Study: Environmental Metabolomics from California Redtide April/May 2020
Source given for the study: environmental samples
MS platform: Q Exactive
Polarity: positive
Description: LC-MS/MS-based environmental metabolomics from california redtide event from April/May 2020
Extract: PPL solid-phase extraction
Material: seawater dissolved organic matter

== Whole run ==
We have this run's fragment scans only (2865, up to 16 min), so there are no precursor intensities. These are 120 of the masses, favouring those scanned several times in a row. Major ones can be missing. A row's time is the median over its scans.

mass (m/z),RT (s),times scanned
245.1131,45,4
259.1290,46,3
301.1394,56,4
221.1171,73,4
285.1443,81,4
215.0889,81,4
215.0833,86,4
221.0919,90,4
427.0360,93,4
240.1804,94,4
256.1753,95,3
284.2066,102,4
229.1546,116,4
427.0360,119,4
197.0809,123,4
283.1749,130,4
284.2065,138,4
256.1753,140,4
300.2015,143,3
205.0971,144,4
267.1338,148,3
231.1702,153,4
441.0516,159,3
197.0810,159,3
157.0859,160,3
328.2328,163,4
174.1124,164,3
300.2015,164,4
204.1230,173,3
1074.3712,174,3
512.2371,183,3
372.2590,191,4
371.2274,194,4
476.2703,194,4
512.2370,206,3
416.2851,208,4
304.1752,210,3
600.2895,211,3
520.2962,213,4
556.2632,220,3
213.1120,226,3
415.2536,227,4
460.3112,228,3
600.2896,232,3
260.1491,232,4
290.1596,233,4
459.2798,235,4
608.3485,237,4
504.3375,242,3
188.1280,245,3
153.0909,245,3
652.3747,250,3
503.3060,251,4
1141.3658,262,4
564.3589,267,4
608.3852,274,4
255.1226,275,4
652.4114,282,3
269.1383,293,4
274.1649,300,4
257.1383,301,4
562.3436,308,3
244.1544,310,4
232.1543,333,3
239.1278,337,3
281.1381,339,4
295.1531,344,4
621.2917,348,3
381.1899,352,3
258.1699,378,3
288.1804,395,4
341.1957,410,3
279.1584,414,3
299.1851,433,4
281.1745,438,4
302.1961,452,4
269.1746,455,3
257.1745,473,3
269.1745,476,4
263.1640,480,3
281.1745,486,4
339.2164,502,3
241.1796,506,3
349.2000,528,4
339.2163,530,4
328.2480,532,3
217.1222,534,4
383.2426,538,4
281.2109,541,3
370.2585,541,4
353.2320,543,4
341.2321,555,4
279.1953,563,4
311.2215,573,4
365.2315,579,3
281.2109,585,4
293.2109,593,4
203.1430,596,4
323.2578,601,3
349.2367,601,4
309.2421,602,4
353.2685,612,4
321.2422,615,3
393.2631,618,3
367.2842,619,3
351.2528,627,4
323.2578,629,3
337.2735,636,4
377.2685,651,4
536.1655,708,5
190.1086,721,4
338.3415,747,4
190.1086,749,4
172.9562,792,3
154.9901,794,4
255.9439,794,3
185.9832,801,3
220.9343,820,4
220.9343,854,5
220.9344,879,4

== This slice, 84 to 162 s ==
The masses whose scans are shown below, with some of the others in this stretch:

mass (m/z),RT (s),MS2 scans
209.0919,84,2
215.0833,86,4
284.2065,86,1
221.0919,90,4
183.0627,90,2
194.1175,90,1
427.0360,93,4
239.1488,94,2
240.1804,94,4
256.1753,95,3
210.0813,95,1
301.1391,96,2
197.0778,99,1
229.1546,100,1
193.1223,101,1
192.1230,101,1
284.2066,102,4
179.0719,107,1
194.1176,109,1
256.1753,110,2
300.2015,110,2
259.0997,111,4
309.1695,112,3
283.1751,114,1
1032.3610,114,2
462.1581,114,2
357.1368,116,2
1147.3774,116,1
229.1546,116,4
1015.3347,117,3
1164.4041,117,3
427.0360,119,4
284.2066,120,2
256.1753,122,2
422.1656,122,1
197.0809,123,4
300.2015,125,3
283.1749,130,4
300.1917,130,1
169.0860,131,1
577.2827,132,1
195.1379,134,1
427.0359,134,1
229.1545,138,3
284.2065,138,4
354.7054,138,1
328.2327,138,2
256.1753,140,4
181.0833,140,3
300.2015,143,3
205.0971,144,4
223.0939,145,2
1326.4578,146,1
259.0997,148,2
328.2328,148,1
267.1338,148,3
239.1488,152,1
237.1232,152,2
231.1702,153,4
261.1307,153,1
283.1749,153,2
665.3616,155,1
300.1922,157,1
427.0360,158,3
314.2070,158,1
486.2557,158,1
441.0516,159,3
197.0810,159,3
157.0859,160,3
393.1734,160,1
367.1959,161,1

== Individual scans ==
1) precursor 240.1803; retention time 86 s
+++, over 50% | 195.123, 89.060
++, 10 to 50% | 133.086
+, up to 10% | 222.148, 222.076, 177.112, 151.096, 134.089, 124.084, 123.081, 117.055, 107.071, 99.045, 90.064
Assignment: Likely formula C10H22O5 ([M+NH4]+, ion C10H26NO5+). Confidence 0.92.
Peak assignments:
89.060: C4H9O2+
107.071: C4H11O3+
117.055: C5H9O3+
151.096: C6H15O4+ (loss of C4H11NO)
177.112: C8H17O4+
195.123: C8H19O5+ (loss of C2H7N)
Structure candidates for C10H22O5 [M+NH4]+, most likely first:
3,6,9,12-Tetraoxatetradecan-1-ol, CCOCCOCCOCCOCCO (43%)
none of these (57%)

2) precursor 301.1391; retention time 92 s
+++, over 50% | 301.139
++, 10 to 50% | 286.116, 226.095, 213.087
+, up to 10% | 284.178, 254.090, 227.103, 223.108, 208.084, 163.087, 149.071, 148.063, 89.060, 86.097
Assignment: Likely formula C13H20N2O6 ([M+H]+, ion C13H21N2O6+). Confidence 0.91.
Peak assignments:
86.097: C5H12N+
89.060: C4H9O2+
148.063: C8H8N2O+•
149.071: C8H9N2O+
163.087: C9H11N2O+
208.084: C10H12N2O3+•
213.087: C9H13N2O4+ (loss of C4H8O2)
223.108: C11H15N2O3+ (loss of C2H6O3)
226.095: C10H14N2O4+•
227.103: C10H15N2O4+ (loss of C3H6O2)
286.116: C12H18N2O6+•
301.139: precursor

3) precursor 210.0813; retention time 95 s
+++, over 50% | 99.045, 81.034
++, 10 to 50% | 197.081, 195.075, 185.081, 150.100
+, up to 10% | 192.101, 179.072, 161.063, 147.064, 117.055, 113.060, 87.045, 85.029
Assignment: Low-mass fragments fit 117.055 C5H9O3+, 87.045 C4H7O2+.

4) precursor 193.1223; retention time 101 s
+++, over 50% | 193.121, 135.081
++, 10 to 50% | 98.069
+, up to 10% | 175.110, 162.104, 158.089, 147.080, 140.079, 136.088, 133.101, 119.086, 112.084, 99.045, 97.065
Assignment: Formula candidates: C12H17O2+ 0.91. Under C12H17O2+: assigned ions: 147.080 C10H11O+, 119.086 C9H11+, 99.045 C5H7O2+, 97.065 C6H9O+.

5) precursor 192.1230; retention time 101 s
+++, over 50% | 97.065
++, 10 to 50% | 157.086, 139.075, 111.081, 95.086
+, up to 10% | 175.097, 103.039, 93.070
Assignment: Composition C8H18NO4+; not identified further. Confidence 1.00.
Peak assignments:
93.070: C7H9+
95.086: C7H11+
97.065: C6H9O+
103.039: C4H7O3+ (loss of C4H11NO)
111.081: C7H11O+
139.075: C8H11O2+ (loss of 2 H2O + NH3)
157.086: C8H13O3+ (loss of H2O + NH3)
175.097: C8H15O4+ (loss of NH3)

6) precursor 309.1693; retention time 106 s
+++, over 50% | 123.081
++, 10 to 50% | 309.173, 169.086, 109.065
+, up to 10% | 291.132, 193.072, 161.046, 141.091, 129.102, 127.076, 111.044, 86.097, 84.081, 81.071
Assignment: Composition C17H25O5+; not identified further. Confidence 0.98.
Peak assignments:
81.071: C6H9+
109.065: C7H9O+
141.091: C8H13O2+
169.086: C9H13O3+
309.173: precursor

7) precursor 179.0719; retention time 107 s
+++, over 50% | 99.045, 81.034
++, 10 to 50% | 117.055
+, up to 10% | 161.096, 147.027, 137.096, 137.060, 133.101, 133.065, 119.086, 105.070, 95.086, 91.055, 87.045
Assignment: Low-mass fragments fit 105.070 C8H9+, 99.045 C5H7O2+, 81.034 C5H5O+.

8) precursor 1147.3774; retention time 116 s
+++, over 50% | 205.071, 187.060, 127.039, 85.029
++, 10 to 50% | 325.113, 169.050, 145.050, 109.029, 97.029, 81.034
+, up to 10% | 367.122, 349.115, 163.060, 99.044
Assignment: Low-mass fragments fit 127.039 C6H7O3+, 109.029 C6H5O2+, 97.029 C5H5O2+, 85.029 C4H5O2+, 81.034 C5H5O+.

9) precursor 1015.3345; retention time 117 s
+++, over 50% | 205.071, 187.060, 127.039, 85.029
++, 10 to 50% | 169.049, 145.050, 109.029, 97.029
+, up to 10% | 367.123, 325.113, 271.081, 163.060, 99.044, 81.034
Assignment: Ion formula probably C38H63O31+. Confidence 0.85.
Peak assignments:
81.034: C5H5O+
85.029: C4H5O2+
97.029: C5H5O2+
99.044: C5H7O2+
109.029: C6H5O2+
127.039: C6H7O3+
145.050: C6H9O4+
163.060: C6H11O5+
169.049: C8H9O4+
187.060: C8H11O5+
205.071: C8H13O6+

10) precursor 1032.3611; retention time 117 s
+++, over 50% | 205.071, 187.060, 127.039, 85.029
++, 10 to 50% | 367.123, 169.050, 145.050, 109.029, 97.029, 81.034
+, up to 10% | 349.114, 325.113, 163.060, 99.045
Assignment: Likely formula C38H62O31 ([M+NH4]+, ion C38H66NO31+). Confidence 0.96.
Peak assignments:
81.034: C5H5O+
85.029: C4H5O2+
97.029: C5H5O2+
99.045: C5H7O2+
109.029: C6H5O2+
127.039: C6H7O3+
145.050: C6H9O4+
163.060: C6H11O5+
169.050: C8H9O4+
187.060: C8H11O5+
205.071: C8H13O6+
325.113: C12H21O10+
Structure candidates for C38H62O31 [M+NH4]+, most likely first:
6-O-acetyl-alpha-cyclodextrin, CC(=O)OCC1OC2OC3C(CO)OC(OC4C(CO)OC(OC5C(CO)OC(OC6C(CO)OC(OC7C(CO)OC(OC1C(O)C2O)C(O)C7O)C(O)C6O)C(O)C5O)C(O)C4O)C(O)C3O (18%)
CC(=O)OC1C(O)C2OC(CO)C1OC1OC(CO)C(OC3OC(CO)C(OC4OC(CO)C(OC5OC(CO)C(OC6OC(CO)C(O2)C(O)C6O)C(O)C5O)C(O)C4O)C(O)C3O)C(O)C1O (6%)
none of these (76%)

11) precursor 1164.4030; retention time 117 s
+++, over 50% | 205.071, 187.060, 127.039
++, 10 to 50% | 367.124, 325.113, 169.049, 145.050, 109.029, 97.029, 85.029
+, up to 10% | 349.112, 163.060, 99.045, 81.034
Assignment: Low-mass fragments fit 127.039 C6H7O3+, 109.029 C6H5O2+, 99.045 C5H7O2+, 97.029 C5H5O2+, 85.029 C4H5O2+, 81.034 C5H5O+.

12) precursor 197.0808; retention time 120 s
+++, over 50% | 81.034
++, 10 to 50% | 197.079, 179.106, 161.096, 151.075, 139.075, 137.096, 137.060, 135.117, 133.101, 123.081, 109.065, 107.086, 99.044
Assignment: Composition C10H13O4+; not identified further. Confidence 1.00.
Peak assignments:
81.034: C5H5O+
99.044: C5H7O2+ (loss of C5H6O2)
107.086: C8H11+ (loss of C2H2O4)
109.065: C7H9O+ (loss of C3H4O3)
137.060: C8H9O2+ (loss of C2H4O2)
139.075: C8H11O2+ (loss of C2H2O2)
151.075: C9H11O2+ (loss of CH2O2)

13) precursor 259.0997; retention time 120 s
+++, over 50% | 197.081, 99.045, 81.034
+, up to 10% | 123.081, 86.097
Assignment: Ion formula probably C12H19O4S+. This ion alone may not settle the call. Confidence 0.70.
Peak assignments:
81.034: C5H5O+
99.045: C5H7O2+
197.081: C10H13O4+ (loss of C2H6S)

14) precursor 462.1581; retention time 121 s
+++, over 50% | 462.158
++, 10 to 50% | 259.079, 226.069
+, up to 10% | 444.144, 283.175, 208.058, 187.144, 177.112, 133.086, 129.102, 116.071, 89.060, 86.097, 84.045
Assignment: Likely formula C17H29NO12 ([M+Na]+, ion C17H29NNaO12+). Confidence 0.96. Likely class: Organooxygen compounds.
Peak assignments:
84.045: C4H6NO+
86.097: C5H12N+
89.060: C4H9O2+
116.071: C5H10NO2+
177.112: C8H17O4+
208.058: C8H11NNaO4+
226.069: C8H13NNaO5+
462.158: precursor

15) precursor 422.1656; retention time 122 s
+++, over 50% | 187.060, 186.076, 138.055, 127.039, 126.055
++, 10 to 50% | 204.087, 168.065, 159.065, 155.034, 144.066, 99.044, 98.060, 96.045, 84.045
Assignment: Composition C17H28NO11+; not identified further. Confidence 1.00.
Peak assignments:
84.045: C4H6NO+
96.045: C5H6NO+
98.060: C5H8NO+
99.044: C5H7O2+
126.055: C6H8NO2+
127.039: C6H7O3+
138.055: C7H8NO2+
144.066: C6H10NO3+
155.034: C7H7O4+
159.065: C7H11O4+
168.065: C8H10NO3+
186.076: C8H12NO4+
187.060: C8H11O5+
204.087: C8H14NO5+

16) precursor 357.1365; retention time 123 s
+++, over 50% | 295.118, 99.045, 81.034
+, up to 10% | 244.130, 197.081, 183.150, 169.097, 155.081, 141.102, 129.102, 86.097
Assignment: Low-mass fragments fit 99.045 C5H7O2+, 81.034 C5H5O+.

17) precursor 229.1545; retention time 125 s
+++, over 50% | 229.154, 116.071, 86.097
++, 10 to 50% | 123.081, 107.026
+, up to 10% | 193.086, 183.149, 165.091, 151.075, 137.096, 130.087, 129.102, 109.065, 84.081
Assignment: Likely formula C11H20N2O3 ([M+H]+, ion C11H21N2O3+). Confidence 1.00. Likely class: Carboxylic acids and derivatives.
Peak assignments:
86.097: C5H12N+
109.065: C7H9O+
116.071: C5H10NO2+
183.149: C10H19N2O+ (loss of CH2O2)
229.154: precursor

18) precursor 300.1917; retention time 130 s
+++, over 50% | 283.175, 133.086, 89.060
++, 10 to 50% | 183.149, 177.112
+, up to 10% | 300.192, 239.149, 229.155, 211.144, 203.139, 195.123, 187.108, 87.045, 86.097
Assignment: Ion formula probably C14H26N3O4+. Confidence 0.70.
Peak assignments:
183.149: C10H19N2O+
211.144: C11H19N2O2+ (loss of C3H7NO2)
300.192: precursor

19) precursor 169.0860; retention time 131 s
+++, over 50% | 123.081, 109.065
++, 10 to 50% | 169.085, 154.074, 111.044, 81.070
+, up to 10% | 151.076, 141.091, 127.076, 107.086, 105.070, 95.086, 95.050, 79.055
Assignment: Likely formula C9H12O3 ([M+H]+, ion C9H13O3+). Confidence 0.94.
Peak assignments:
79.055: C6H7+ (loss of C3H6O3)
81.070: C6H9+ (loss of C3H4O3)
95.050: C6H7O+ (loss of C3H6O2)
95.086: C7H11+ (loss of C2H2O3)
109.065: C7H9O+ (loss of C2H4O2)
111.044: C6H7O2+ (loss of C3H6O)
127.076: C7H11O2+ (loss of C2H2O)
141.091: C8H13O2+ (loss of CO)
151.076: C9H11O2+ (loss of H2O)
169.085: precursor
Structure candidates for C9H12O3 [M+H]+, most likely first:
3-methyl-2-(3-oxobutyl)-2H-furan-5-one, CC(=O)CCC1OC(=O)C=C1C (22%)
3,5-dimethyl-5-(2-oxopropyl)furan-2-one, CC(=O)CC1(C)C=C(C)C(=O)O1 (10%)
CC(=O)CCC1=C(C)COC1=O (in silico) (5%)
none of these (63%)

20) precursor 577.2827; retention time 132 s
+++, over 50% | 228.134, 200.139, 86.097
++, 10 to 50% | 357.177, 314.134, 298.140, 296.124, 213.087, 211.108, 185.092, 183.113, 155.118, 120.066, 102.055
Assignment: Likely formula C23H40N6O11 ([M+H]+, ion C23H41N6O11+). Confidence 1.00. Likely class: Carboxylic acids and derivatives.
Peak assignments:
86.097: C5H12N+
102.055: C4H8NO2+
120.066: C4H10NO3+
155.118: C8H15N2O+
183.113: C9H15N2O2+
185.092: C8H13N2O3+
200.139: C9H18N3O2+
211.108: C10H15N2O3+
213.087: C9H13N2O4+
228.134: C10H18N3O3+
296.124: C13H18N3O5+
298.140: C13H20N3O5+
314.134: C11H18N6O5+•
357.177: C14H29O10+

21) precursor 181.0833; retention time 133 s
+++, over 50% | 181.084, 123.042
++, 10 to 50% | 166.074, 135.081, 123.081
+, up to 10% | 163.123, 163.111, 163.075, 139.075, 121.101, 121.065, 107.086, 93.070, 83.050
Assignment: Ion formula probably C8H14NaO3+. The call may need more than this one scan. Confidence 0.72.
Peak assignments:
83.050: C5H7O+ (loss of C3H7NaO2)
93.070: C7H9+
107.086: C8H11+
121.065: C8H9O+
123.042: C5H8NaO2+ (loss of C3H6O)
139.075: C8H11O2+
181.084: precursor

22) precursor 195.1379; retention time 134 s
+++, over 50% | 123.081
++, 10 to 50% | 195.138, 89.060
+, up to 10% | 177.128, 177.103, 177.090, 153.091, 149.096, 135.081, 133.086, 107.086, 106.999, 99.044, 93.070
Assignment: Composition C12H19O2+; not identified further. Confidence 0.99.
Peak assignments:
93.070: C7H9+
107.086: C8H11+ (loss of C4H8O2)
153.091: C9H13O2+ (loss of C3H6)
177.128: C12H17O+ (loss of H2O)
195.138: precursor

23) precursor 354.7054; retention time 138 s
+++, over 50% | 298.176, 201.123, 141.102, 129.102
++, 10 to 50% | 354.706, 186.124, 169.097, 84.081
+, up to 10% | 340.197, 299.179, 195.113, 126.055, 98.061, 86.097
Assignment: Low-mass fragments fit 141.102 C7H13N2O+, 129.102 C6H13N2O+, 126.055 C6H8NO2+, 98.061 C5H8NO+, 86.097 C5H12N+, 84.081 C5H10N+. Possible markers: 84.081 (lysine or pipecolate immonium).

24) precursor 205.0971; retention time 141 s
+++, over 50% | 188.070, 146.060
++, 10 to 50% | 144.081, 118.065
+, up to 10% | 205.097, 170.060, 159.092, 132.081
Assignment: [M+H]+ of C11H12N2O2, probably Tryptophan, NC(Cc1c[nH]c2ccccc12)C(=O)O. Confidence 0.84.
Peak assignments:
118.065: C8H8N+ (piece *c1c[nH]c2ccccc12)
132.081: C9H10N+ (piece *Cc1c[nH]c2ccccc12)
144.081: C10H10N+ (loss of CH3NO2)
146.060: C9H8NO+ (loss of C2H5NO)
159.092: C10H11N2+ tryptophan immonium
170.060: C11H8NO+ (loss of H2O + NH3)
188.070: C11H10NO2+ (loss of NH3)
205.097: precursor
Structure candidates for C11H12N2O2 [M+H]+, most likely first:
Tryptophan, NC(Cc1c[nH]c2ccccc12)C(=O)O (84%)
none of these (16%)

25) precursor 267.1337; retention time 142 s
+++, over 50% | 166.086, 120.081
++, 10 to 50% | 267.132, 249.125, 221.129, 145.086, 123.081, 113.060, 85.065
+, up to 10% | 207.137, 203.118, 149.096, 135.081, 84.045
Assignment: Likely formula C13H18N2O4 ([M+H]+, ion C13H19N2O4+). Confidence 0.97.
Peak assignments:
84.045: C4H6NO+
85.065: C5H9O+
113.060: C6H9O2+
120.081: C8H10N+
145.086: C7H13O3+
166.086: C9H12NO2+
203.118: C12H15N2O+ (loss of CH2O2 + H2O)
221.129: C12H17N2O2+ (loss of CH2O2)
249.125: C13H17N2O3+ (loss of H2O)
267.132: precursor

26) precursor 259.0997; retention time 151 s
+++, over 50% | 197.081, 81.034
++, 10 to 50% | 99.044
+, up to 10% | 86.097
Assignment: Ion formula probably C12H19O4S+. This ion alone may not settle the call. Confidence 0.65.
Peak assignments:
81.034: C5H5O+
99.044: C5H7O2+
197.081: C10H13O4+ (loss of C2H6S)

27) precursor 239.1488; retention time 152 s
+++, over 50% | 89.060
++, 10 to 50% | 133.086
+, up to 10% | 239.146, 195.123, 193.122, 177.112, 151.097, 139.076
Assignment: Composition C10H23O6+; not identified further. Confidence 1.00.
Peak assignments:
89.060: C4H9O2+
177.112: C8H17O4+ (loss of C2H6O2)

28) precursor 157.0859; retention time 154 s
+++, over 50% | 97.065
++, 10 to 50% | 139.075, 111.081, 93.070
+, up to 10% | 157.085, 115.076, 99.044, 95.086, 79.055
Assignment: Composition C8H13O3+; not identified further. Confidence 1.00.
Peak assignments:
93.070: C7H9+ (loss of CH2O2 + H2O)
95.086: C7H11+ (loss of CH2O3)
97.065: C6H9O+ (loss of C2H4O2)
111.081: C7H11O+ (loss of CH2O2)
139.075: C8H11O2+ (loss of H2O)
157.085: precursor

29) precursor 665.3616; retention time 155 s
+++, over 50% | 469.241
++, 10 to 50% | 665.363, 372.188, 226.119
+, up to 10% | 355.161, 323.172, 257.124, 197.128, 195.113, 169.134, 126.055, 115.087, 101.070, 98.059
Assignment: Low-mass fragments fit 169.134 C9H17N2O+, 126.055 C6H8NO2+.

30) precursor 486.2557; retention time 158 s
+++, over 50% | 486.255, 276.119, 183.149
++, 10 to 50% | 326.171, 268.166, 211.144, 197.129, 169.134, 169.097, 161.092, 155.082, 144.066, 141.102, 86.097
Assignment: Ion formula probably C21H36N5O8+. The call may need more than this one scan. Confidence 0.56.
Peak assignments:
86.097: C5H12N+
141.102: C7H13N2O+
144.066: C6H10NO3+
155.082: C7H11N2O2+
161.092: C6H13N2O3+
169.097: C8H13N2O2+
169.134: C9H17N2O+
183.149: C10H19N2O+
197.129: C10H17N2O2+
211.144: C11H19N2O2+
268.166: C13H22N3O3+
276.119: C10H18N3O6+
486.255: precursor

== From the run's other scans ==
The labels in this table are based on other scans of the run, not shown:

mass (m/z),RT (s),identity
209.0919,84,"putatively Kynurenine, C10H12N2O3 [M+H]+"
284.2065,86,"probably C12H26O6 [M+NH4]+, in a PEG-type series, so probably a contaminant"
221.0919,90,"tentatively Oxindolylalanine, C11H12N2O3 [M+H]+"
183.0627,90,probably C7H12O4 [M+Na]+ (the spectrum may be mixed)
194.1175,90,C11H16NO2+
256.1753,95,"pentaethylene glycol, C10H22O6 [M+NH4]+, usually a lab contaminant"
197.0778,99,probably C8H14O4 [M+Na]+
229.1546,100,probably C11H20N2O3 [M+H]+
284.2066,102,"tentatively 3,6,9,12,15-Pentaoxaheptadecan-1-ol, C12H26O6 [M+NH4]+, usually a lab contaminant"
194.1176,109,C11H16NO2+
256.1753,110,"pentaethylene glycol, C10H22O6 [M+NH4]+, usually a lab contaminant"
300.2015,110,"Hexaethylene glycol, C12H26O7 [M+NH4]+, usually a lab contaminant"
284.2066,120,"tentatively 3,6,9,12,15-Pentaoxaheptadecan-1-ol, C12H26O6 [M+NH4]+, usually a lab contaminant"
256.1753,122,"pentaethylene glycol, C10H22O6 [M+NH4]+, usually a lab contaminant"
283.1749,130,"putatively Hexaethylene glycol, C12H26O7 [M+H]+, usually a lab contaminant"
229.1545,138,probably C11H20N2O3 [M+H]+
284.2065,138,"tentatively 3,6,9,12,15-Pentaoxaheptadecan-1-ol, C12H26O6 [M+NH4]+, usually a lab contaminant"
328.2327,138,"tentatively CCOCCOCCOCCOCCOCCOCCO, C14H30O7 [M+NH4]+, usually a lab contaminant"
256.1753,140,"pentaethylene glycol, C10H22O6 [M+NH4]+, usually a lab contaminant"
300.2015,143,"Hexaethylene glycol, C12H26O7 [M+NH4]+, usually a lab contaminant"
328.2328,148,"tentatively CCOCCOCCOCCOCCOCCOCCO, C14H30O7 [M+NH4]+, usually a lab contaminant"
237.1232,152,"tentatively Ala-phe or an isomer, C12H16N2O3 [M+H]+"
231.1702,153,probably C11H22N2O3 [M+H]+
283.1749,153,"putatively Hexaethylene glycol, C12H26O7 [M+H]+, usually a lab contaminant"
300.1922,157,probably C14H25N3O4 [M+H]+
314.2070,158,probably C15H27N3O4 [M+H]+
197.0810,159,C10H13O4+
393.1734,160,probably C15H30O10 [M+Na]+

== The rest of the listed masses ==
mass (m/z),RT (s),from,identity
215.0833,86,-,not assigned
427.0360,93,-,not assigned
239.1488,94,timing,"probably [M+H]+ of the molecule that gives 256.1753 (pentaethylene glycol), usually a lab contaminant"
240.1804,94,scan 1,"probably C10H22O5 [M+NH4]+, in a PEG-type series, so probably a contaminant"
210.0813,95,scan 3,not assigned
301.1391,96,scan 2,probably C13H20N2O6 [M+H]+
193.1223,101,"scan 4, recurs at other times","not assigned (perhaps background, or a peak's tail)"
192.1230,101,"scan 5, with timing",probably [M+NH4]+ of the molecule that gives 197.0778 (C8H14O4)
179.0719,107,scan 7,not assigned
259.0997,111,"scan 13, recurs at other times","tentatively C12H19O4S+ (perhaps background, or a peak's tail)"
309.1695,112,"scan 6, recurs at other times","C17H25O5+ (perhaps background, or a peak's tail)"
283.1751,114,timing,"probably [M+H]+ of the molecule that gives 300.2015 (Hexaethylene glycol), usually a lab contaminant"
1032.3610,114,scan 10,probably C38H62O31 [M+NH4]+
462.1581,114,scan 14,probably C17H29NO12 [M+Na]+
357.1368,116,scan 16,not assigned
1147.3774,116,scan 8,not assigned
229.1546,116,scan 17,probably C11H20N2O3 [M+H]+
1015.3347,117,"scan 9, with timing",probably [M+H]+ of the molecule that gives 1032.3610 (C38H62O31)
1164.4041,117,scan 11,not assigned
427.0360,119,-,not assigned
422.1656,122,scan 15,C17H28NO11+
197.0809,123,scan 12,C10H13O4+
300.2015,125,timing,"probably [M+NH4]+ of the molecule that gives 283.1749 (putatively Hexaethylene glycol), usually a lab contaminant"
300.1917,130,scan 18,tentatively C14H26N3O4+
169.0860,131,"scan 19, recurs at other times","probably C9H12O3 [M+H]+ (perhaps background, or a peak's tail)"
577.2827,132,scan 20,probably C23H40N6O11 [M+H]+
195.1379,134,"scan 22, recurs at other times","C12H19O2+ (perhaps background, or a peak's tail)"
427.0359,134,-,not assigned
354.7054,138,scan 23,not assigned
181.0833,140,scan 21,tentatively C8H14NaO3+
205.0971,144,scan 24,"likely Tryptophan, C11H12N2O2 [M+H]+"
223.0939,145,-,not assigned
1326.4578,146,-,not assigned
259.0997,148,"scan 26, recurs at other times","tentatively C12H19O4S+ (perhaps background, or a peak's tail)"
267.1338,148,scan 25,probably C13H18N2O4 [M+H]+
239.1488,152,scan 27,C10H23O6+
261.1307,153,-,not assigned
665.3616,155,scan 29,not assigned
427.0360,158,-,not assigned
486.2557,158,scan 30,tentatively C21H36N5O8+
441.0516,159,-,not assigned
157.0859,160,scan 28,C8H13O3+
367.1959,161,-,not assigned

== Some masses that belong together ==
- At 95 s, 2 masses probably come from one molecule, pentaethylene glycol (C10H22O6), usually a lab contaminant: 256.1753 [M+NH4]+ and 239.1488 [M+H]+.
- At 99 s, 2 masses probably come from one molecule, C8H14O4: 197.0778 [M+Na]+ and 192.1230 [M+NH4]+.
- At 110 s, 2 masses probably come from one molecule, Hexaethylene glycol (C12H26O7), usually a lab contaminant: 300.2015 [M+NH4]+ and 283.1751 [M+H]+.
- At 114 s, 2 masses probably come from one molecule, C38H62O31: 1032.3610 [M+NH4]+ and 1015.3347 [M+H]+.
- At 130 s, 2 masses probably come from one molecule, putatively Hexaethylene glycol (C12H26O7), usually a lab contaminant: 283.1749 [M+H]+ and 300.2015 [M+NH4]+.